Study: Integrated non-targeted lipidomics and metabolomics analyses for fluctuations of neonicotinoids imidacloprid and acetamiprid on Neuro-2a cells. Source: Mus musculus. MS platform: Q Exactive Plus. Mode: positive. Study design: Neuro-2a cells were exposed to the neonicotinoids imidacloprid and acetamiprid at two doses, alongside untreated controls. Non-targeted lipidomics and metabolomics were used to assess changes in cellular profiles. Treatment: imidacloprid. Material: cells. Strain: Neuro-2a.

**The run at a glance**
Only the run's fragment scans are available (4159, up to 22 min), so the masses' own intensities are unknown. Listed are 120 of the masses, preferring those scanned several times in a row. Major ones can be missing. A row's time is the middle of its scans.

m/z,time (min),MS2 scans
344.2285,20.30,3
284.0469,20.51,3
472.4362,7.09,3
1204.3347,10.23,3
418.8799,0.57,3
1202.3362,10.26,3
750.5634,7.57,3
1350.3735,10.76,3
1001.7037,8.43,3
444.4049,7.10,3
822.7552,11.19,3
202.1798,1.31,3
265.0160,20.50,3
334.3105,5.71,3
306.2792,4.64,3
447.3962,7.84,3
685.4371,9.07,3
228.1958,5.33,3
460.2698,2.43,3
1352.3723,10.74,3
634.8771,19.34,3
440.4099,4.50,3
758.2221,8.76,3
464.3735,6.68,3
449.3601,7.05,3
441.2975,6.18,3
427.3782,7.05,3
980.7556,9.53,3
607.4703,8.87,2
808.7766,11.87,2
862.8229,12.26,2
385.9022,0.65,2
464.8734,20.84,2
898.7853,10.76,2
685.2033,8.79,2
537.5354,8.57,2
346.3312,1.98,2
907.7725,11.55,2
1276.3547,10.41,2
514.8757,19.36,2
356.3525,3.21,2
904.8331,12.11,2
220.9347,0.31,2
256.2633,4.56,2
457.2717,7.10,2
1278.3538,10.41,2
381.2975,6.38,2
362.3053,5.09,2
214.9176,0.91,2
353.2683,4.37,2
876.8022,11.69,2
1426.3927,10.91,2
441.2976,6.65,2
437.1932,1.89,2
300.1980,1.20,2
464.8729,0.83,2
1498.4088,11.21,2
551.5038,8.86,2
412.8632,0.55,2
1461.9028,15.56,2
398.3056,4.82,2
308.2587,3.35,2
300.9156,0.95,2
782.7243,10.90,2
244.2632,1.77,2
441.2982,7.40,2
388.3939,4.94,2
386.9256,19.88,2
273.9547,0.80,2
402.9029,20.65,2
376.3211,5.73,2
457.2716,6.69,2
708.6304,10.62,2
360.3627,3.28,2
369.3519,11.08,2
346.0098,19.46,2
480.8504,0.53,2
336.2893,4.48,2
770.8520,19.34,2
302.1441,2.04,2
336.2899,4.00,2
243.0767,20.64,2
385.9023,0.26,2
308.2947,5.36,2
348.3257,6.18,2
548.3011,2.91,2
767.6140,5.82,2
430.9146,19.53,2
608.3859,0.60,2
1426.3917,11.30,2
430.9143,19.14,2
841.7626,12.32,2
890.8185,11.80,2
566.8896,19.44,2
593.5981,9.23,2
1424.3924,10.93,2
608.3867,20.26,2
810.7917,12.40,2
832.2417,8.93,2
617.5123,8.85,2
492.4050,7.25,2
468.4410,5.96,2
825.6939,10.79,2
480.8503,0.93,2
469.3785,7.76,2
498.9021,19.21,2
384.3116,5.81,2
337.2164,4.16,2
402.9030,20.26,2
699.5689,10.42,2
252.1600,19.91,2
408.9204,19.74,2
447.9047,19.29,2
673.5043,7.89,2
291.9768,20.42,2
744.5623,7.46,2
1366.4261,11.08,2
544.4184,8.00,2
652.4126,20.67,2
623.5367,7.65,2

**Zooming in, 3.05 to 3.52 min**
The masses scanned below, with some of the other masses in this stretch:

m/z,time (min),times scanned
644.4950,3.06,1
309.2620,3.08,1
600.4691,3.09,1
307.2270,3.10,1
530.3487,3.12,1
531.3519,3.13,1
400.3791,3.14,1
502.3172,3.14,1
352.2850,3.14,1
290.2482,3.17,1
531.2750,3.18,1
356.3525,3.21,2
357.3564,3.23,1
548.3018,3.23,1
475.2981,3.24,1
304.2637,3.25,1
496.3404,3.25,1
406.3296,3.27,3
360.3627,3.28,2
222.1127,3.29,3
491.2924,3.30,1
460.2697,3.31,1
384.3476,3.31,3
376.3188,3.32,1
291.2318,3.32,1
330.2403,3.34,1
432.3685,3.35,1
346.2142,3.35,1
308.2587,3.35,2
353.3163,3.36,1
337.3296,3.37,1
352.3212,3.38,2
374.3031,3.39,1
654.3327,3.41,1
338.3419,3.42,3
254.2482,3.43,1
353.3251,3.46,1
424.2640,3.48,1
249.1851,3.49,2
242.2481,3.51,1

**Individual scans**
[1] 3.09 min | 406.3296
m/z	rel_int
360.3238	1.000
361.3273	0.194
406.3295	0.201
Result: The ion is C23H45NNaO3+. This ion alone may not settle the call. (p = 0.97).
Peak formulas, by exact mass:
  406.3295 = C23H45NNaO3+ (precursor)
  360.3238 = C22H43NNaO+ (CH2O2 lost)

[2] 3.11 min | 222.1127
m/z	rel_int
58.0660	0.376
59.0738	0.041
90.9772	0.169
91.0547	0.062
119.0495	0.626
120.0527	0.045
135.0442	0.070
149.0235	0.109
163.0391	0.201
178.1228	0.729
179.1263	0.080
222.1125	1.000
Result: The ion is C12H16NO3+. (p = 1.00).
Peak formulas, by exact mass:
  222.1125 = C12H16NO3+ (precursor)
  178.1228 = C11H16NO+ (CO2 lost)
  163.0391 = C9H7O3+ (C3H9N lost)
  149.0235 = C8H5O3+ (C4H11N lost)
  135.0442 = C8H7O2+ (C4H9NO lost)
  119.0495 = C8H7O+
  91.0547 = C7H7+
  58.0660 = C3H8N+
Candidates for C12H16NO3 [M]+, with the chance of each:
  C[N+](C)(C)CC(=O)c1ccc(C(=O)O)cc1 (in silico): 0.09
  C[N+](C)(C)C(C(=O)O)C(=O)c1ccccc1 (in silico): 0.07
  none of these: 0.84

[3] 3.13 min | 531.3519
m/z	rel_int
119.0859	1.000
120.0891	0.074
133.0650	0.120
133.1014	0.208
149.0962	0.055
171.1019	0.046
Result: Formula candidates: C28H51O9+, score 0.75. If right, neutral C28H50O9, [M+H]+. If C28H51O9+: assigned ions: 171.1019 C9H15O3+, 149.0962 C10H13O+, 133.1014 C10H13+, 133.0650 C9H9O+, 119.0859 C9H11+. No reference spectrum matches.

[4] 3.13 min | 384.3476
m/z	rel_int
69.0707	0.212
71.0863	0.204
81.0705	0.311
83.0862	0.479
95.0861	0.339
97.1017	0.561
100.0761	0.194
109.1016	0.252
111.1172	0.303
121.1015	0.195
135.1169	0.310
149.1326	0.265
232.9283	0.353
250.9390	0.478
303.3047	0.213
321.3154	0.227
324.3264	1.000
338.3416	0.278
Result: The ion is C23H46NO3+. (p = 0.99).
Peak formulas, by exact mass:
  338.3416 = C22H44NO+ (CH2O2 lost)
  324.3264 = C21H42NO+ (C2H4O2 lost)
  321.3154 = C22H41O+ (CH5NO2 lost)
  303.3047 = C22H39+
  149.1326 = C11H17+
  135.1169 = C10H15+
  121.1015 = C9H13+
  111.1172 = C8H15+
  109.1016 = C8H13+
  100.0761 = C5H10NO+
  97.1017 = C7H13+
  95.0861 = C7H11+
  83.0862 = C6H11+
  81.0705 = C6H9+
  71.0863 = C5H11+
  69.0707 = C5H9+

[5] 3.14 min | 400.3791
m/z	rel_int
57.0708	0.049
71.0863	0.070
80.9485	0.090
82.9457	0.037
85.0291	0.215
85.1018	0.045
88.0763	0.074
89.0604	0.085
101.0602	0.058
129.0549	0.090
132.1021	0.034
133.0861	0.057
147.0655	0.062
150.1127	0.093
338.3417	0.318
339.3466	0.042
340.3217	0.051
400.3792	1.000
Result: The ion is C24H50NO3+. (p = 0.96).
Peak formulas, by exact mass:
  400.3792 = C24H50NO3+ (precursor)
  340.3217 = C21H42NO2+ (C3H8O lost)
  338.3417 = C22H44NO+ (C2H6O2 lost)
  150.1127 = C6H16NO3+
  132.1021 = C6H14NO2+
  129.0549 = C6H9O3+
  101.0602 = C5H9O2+
  88.0763 = C4H10NO+
  85.1018 = C6H13+
  85.0291 = C4H5O2+
  71.0863 = C5H11+
  57.0708 = C4H9+

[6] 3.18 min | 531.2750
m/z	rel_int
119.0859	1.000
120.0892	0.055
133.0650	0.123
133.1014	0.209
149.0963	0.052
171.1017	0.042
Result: Low-mass fragments fit 133.1014 C10H13+, 119.0859 C9H11+. Formula candidates: C21H43N2O13+, score 0.12. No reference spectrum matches.

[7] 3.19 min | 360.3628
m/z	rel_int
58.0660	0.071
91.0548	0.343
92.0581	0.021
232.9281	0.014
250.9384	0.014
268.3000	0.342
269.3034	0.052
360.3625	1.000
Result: Cetalkonium, CCCCCCCCCCCCCCCC[N+](C)(C)Cc1ccccc1 or a close isomer (C25H46N, [M]+). (p = 0.96). Likely class: Benzene and substituted derivatives.
Peak formulas, by exact mass:
  360.3625 = C25H46N+ (precursor)
  268.3000 = C18H38N+ (C7H8 lost)
  91.0548 = C7H7+
  58.0660 = C3H8N+

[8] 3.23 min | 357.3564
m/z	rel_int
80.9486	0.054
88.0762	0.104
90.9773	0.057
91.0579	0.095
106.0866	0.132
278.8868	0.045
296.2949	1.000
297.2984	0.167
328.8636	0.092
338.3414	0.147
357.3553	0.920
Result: Low-mass fragments fit 106.0866 C4H12NO2+, 88.0762 C4H10NO+. No confident formula. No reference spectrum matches.

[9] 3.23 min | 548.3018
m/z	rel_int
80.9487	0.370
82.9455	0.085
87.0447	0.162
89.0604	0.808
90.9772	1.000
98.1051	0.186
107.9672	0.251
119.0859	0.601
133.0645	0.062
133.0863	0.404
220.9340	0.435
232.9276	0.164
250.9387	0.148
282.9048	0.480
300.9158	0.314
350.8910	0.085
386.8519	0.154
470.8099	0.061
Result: Low-mass fragments fit 133.0863 C6H13O3+, 119.0859 C9H11+, 89.0604 C4H9O2+, 87.0447 C4H7O2+. Often a marker: 133.0863 (polyethylene glycol unit), 89.0604 (polyethylene glycol unit); isomers are possible. No confident formula. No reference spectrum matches.

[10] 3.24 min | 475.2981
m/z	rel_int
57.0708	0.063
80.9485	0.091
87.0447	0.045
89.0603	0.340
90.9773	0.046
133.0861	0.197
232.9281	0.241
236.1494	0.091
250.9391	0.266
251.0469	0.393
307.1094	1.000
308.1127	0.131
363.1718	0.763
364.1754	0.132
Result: C28H44O4P+; most likely C28H43O4P as [M+H]+. No structure assigned. (p = 0.85). Likely class: Organic phosphoric acids and derivatives.
Peak formulas, by exact mass:
  363.1718 = C20H28O4P+
  307.1094 = C16H20O4P+
  251.0469 = C12H12O4P+
  57.0708 = C4H9+

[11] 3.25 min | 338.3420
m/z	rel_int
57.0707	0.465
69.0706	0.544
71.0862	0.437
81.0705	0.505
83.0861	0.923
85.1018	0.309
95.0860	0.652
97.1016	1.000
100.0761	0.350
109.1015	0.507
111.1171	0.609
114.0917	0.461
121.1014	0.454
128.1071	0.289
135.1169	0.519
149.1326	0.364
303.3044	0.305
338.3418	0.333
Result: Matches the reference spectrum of FA 22:1 amide: C22H43NO, ion [M+H]+. Belongs to fatty acid amide.
Peak formulas, by exact mass:
  338.3418 = C22H44NO+ (precursor)
  303.3044 = C22H39+ (H2O + NH3 lost)
  149.1326 = C11H17+
  135.1169 = C10H15+
  128.1071 = C7H14NO+
  121.1014 = C9H13+
  114.0917 = C6H12NO+
  111.1171 = C8H15+
  109.1015 = C8H13+
  100.0761 = C5H10NO+
  97.1016 = C7H13+
  95.0860 = C7H11+
  85.1018 = C6H13+
  83.0861 = C6H11+
  81.0705 = C6H9+
  71.0862 = C5H11+
  69.0706 = C5H9+
  57.0707 = C4H9+

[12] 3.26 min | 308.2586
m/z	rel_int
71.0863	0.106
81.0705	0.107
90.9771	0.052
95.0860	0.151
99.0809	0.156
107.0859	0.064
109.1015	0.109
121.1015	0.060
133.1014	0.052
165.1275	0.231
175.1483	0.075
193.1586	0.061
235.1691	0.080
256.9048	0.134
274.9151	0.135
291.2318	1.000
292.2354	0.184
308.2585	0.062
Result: The ion is C19H34NO2+. (p = 0.97).
Peak formulas, by exact mass:
  308.2585 = C19H34NO2+ (precursor)
  291.2318 = C19H31O2+ (NH3 lost)
  235.1691 = C15H23O2+ (C4H11N lost)
  193.1586 = C13H21O+
  175.1483 = C13H19+
  165.1275 = C11H17O+
  133.1014 = C10H13+
  121.1015 = C9H13+
  109.1015 = C8H13+
  107.0859 = C8H11+
  99.0809 = C6H11O+
  95.0860 = C7H11+
  81.0705 = C6H9+
  71.0863 = C5H11+

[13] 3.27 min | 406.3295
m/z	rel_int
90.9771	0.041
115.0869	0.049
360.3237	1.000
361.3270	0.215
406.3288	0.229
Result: The ion is C23H45NNaO3+. This ion alone may not settle the call. (p = 0.97).
Peak formulas, by exact mass:
  406.3288 = C23H45NNaO3+ (precursor)
  360.3237 = C22H43NNaO+ (CH2O2 lost)

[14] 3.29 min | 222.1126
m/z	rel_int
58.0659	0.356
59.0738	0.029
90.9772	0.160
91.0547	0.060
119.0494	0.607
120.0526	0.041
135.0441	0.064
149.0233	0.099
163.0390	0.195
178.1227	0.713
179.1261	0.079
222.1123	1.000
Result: The ion is C12H16NO3+. (p = 1.00).
Peak formulas, by exact mass:
  222.1123 = C12H16NO3+ (precursor)
  178.1227 = C11H16NO+ (CO2 lost)
  163.0390 = C9H7O3+ (C3H9N lost)
  149.0233 = C8H5O3+ (C4H11N lost)
  135.0441 = C8H7O2+ (C4H9NO lost)
  119.0494 = C8H7O+
  91.0547 = C7H7+
  58.0659 = C3H8N+
Candidates for C12H16NO3 [M]+, with the chance of each:
  C[N+](C)(C)CC(=O)c1ccc(C(=O)O)cc1 (in silico): 0.09
  C[N+](C)(C)C(C(=O)O)C(=O)c1ccccc1 (in silico): 0.07
  none of these: 0.84

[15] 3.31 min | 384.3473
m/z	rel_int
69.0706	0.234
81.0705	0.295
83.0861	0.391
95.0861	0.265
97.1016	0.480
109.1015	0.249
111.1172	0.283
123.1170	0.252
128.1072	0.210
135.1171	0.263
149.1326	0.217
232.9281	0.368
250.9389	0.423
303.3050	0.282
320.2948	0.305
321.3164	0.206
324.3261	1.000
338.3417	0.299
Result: The ion is C23H46NO3+. (p = 0.99).
Peak formulas, by exact mass:
  338.3417 = C22H44NO+ (CH2O2 lost)
  324.3261 = C21H42NO+ (C2H4O2 lost)
  321.3164 = C22H41O+ (CH5NO2 lost)
  320.2948 = C21H38NO+
  303.3050 = C22H39+
  149.1326 = C11H17+
  135.1171 = C10H15+
  128.1072 = C7H14NO+
  111.1172 = C8H15+
  109.1015 = C8H13+
  97.1016 = C7H13+
  95.0861 = C7H11+
  83.0861 = C6H11+
  81.0705 = C6H9+
  69.0706 = C5H9+

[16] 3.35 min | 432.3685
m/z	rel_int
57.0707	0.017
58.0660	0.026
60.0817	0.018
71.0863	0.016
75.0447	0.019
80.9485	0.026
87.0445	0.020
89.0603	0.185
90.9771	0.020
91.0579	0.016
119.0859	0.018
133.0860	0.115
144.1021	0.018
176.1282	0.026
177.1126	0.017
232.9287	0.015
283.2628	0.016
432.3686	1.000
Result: Ion formula probably C24H50NO5+. (p = 0.50).
Peak formulas, by exact mass:
  432.3686 = C24H50NO5+ (precursor)
  176.1282 = C8H18NO3+
  144.1021 = C7H14NO2+
  119.0859 = C9H11+
  87.0445 = C4H7O2+
  75.0447 = C3H7O2+
  71.0863 = C5H11+
  60.0817 = C3H10N+
  58.0660 = C3H8N+
  57.0707 = C4H9+

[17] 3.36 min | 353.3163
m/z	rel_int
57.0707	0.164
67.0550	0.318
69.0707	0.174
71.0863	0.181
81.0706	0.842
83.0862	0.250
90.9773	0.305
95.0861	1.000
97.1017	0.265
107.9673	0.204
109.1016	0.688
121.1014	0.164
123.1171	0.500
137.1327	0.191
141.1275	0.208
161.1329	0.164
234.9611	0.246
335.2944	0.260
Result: Formula candidates: C21H41N2O2+, score 0.53. If C21H41N2O2+: fragments: 161.1329 C12H17+, 141.1275 C9H17O+, 137.1327 C10H17+, 121.1014 C9H13+, 109.1016 C8H13+, 97.1017 C7H13+, 95.0861 C7H11+, 83.0862 C6H11+, 81.0706 C6H9+, 71.0863 C5H11+, 69.0707 C5H9+, 67.0550 C5H7+, 57.0707 C4H9+. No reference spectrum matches.

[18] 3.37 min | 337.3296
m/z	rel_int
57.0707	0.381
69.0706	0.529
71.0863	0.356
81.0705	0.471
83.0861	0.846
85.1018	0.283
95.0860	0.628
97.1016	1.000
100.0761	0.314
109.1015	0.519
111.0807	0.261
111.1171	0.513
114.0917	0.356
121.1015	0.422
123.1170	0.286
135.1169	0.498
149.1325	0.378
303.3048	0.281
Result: Low-mass fragments fit 135.1169 C10H15+, 121.1015 C9H13+, 114.0917 C6H12NO+, 111.1171 C8H15+, 111.0807 C7H11O+, 109.1015 C8H13+, 100.0761 C5H10NO+, 97.1016 C7H13+, 95.0860 C7H11+, 85.1018 C6H13+, 83.0861 C6H11+, 81.0705 C6H9+, 71.0863 C5H11+, 69.0706 C5H9+, 57.0707 C4H9+. No confident formula. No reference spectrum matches.

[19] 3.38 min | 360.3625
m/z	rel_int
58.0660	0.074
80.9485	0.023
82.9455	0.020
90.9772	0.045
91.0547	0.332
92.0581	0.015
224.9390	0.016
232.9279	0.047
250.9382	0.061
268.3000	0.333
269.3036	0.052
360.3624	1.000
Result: The ion is C25H46N+. (p = 0.98). Likely class: Benzene and substituted derivatives. This scan alone may not settle the call.
Peak formulas, by exact mass:
  360.3624 = C25H46N+ (precursor)
  268.3000 = C18H38N+ (C7H8 lost)
  91.0547 = C7H7+
  58.0660 = C3H8N+

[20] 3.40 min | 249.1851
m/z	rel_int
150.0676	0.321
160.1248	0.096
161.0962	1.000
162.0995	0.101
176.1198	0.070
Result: C16H25O2+; most likely C16H24O2 as [M+H]+. No structure assigned. (p = 0.86).
Peak formulas, by exact mass:
  161.0962 = C11H13O+ (C5H12O lost)
  150.0676 = C9H10O2+•

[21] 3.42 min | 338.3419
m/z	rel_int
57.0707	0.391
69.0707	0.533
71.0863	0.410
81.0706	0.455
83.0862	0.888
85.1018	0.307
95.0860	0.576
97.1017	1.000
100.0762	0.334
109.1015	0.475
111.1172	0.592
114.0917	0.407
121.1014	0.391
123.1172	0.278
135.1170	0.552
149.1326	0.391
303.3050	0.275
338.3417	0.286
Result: The ion is C22H44NO+. (p = 0.98). Likely class: Fatty Acyls.
Peak formulas, by exact mass:
  338.3417 = C22H44NO+ (precursor)
  303.3050 = C22H39+ (H2O + NH3 lost)
  149.1326 = C11H17+
  135.1170 = C10H15+
  121.1014 = C9H13+
  114.0917 = C6H12NO+
  111.1172 = C8H15+
  109.1015 = C8H13+
  100.0762 = C5H10NO+
  97.1017 = C7H13+
  95.0860 = C7H11+
  85.1018 = C6H13+
  83.0862 = C6H11+
  81.0706 = C6H9+
  71.0863 = C5H11+
  69.0707 = C5H9+
  57.0707 = C4H9+

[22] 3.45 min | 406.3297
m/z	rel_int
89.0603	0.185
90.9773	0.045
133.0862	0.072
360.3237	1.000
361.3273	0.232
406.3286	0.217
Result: The ion is C23H45NNaO3+. This ion alone may not settle the call. (p = 0.90).
Peak formulas, by exact mass:
  406.3286 = C23H45NNaO3+ (precursor)
  360.3237 = C22H43NNaO+ (CH2O2 lost)

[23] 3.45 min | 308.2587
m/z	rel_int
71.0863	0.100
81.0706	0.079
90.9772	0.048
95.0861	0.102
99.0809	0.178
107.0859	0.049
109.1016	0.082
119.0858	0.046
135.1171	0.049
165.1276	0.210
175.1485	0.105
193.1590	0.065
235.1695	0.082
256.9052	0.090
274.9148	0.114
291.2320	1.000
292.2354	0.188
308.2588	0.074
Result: The ion is C19H34NO2+. (p = 0.97).
Peak formulas, by exact mass:
  308.2588 = C19H34NO2+ (precursor)
  291.2320 = C19H31O2+ (NH3 lost)
  235.1695 = C15H23O2+ (C4H11N lost)
  193.1590 = C13H21O+
  175.1485 = C13H19+
  165.1276 = C11H17O+
  135.1171 = C10H15+
  119.0858 = C9H11+
  109.1016 = C8H13+
  107.0859 = C8H11+
  99.0809 = C6H11O+
  95.0861 = C7H11+
  81.0706 = C6H9+
  71.0863 = C5H11+

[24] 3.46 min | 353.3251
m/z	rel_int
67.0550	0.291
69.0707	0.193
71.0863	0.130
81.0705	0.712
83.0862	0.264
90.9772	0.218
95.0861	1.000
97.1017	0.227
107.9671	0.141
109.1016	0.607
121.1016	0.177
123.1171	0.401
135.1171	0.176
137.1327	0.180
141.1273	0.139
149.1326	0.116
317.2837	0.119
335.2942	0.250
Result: Tentatively the lipid FA 22:3 (C22H38O2, [M+NH4]+). The selected precursor is its M+1 isotope peak. (p = 0.61)

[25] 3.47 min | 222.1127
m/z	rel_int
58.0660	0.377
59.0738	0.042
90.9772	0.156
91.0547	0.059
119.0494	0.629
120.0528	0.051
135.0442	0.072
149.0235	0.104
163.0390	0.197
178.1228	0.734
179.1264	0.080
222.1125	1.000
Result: The ion is C12H16NO3+. (p = 1.00).
Peak formulas, by exact mass:
  222.1125 = C12H16NO3+ (precursor)
  178.1228 = C11H16NO+ (CO2 lost)
  163.0390 = C9H7O3+ (C3H9N lost)
  149.0235 = C8H5O3+ (C4H11N lost)
  135.0442 = C8H7O2+ (C4H9NO lost)
  119.0494 = C8H7O+
  91.0547 = C7H7+
  58.0660 = C3H8N+
Candidates for C12H16NO3 [M]+, with the chance of each:
  C[N+](C)(C)CC(=O)c1ccc(C(=O)O)cc1 (in silico): 0.09
  C[N+](C)(C)C(C(=O)O)C(=O)c1ccccc1 (in silico): 0.07
  none of these: 0.84

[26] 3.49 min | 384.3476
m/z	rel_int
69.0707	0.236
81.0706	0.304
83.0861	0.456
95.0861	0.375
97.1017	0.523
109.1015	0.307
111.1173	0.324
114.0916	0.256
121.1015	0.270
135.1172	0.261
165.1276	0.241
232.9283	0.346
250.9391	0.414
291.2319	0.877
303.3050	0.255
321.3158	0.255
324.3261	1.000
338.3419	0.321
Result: The ion is C23H46NO3+. (p = 0.92).
Peak formulas, by exact mass:
  338.3419 = C22H44NO+ (CH2O2 lost)
  324.3261 = C21H42NO+ (C2H4O2 lost)
  321.3158 = C22H41O+ (CH5NO2 lost)
  303.3050 = C22H39+
  165.1276 = C11H17O+
  135.1172 = C10H15+
  121.1015 = C9H13+
  114.0916 = C6H12NO+
  111.1173 = C8H15+
  109.1015 = C8H13+
  97.1017 = C7H13+
  95.0861 = C7H11+
  83.0861 = C6H11+
  81.0706 = C6H9+
  69.0707 = C5H9+

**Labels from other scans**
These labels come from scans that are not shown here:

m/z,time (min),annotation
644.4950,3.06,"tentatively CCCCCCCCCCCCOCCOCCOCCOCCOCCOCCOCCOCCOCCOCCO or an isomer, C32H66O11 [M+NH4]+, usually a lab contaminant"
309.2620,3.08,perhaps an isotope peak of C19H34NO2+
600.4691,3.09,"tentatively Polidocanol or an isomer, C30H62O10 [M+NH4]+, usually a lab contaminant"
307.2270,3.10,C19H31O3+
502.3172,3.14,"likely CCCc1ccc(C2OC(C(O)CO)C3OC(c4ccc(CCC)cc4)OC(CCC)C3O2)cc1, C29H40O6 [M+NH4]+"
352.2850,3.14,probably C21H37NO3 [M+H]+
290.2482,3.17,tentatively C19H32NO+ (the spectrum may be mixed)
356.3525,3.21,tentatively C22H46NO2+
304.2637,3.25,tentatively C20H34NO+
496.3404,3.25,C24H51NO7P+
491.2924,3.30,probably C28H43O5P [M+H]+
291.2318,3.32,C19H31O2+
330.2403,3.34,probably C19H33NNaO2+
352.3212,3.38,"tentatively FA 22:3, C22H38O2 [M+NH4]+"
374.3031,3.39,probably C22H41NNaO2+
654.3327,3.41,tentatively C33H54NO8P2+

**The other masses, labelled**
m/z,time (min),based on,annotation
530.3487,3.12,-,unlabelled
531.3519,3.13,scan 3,unlabelled
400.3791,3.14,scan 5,C24H50NO3+
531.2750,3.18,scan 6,unlabelled
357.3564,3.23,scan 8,unlabelled
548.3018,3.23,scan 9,unlabelled
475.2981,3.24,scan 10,probably C28H43O4P [M+H]+
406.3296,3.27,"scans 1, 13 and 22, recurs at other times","probably C23H45NNaO3+ (perhaps background, or a peak's tail)"
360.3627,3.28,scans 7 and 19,"Cetalkonium or an isomer, C25H46N [M]+, usually a lab contaminant"
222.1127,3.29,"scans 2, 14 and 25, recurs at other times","C12H16NO3+ (perhaps background, or a peak's tail)"
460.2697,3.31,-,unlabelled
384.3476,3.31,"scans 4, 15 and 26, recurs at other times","C23H46NO3+ (perhaps background, or a peak's tail)"
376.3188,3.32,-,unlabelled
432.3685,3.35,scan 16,tentatively C24H50NO5+
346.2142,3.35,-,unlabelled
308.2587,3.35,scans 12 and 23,C19H34NO2+
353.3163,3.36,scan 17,unlabelled
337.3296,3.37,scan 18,unlabelled
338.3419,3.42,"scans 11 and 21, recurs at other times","putatively FA 22:1 amide, C22H43NO [M+H]+, usually a lab contaminant (perhaps background, or a peak's tail)"
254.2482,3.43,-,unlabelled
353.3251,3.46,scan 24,perhaps an isotope peak of C22H42NO2+
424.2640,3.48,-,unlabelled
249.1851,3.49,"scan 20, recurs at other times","probably C16H24O2 [M+H]+ (perhaps background, or a peak's tail)"
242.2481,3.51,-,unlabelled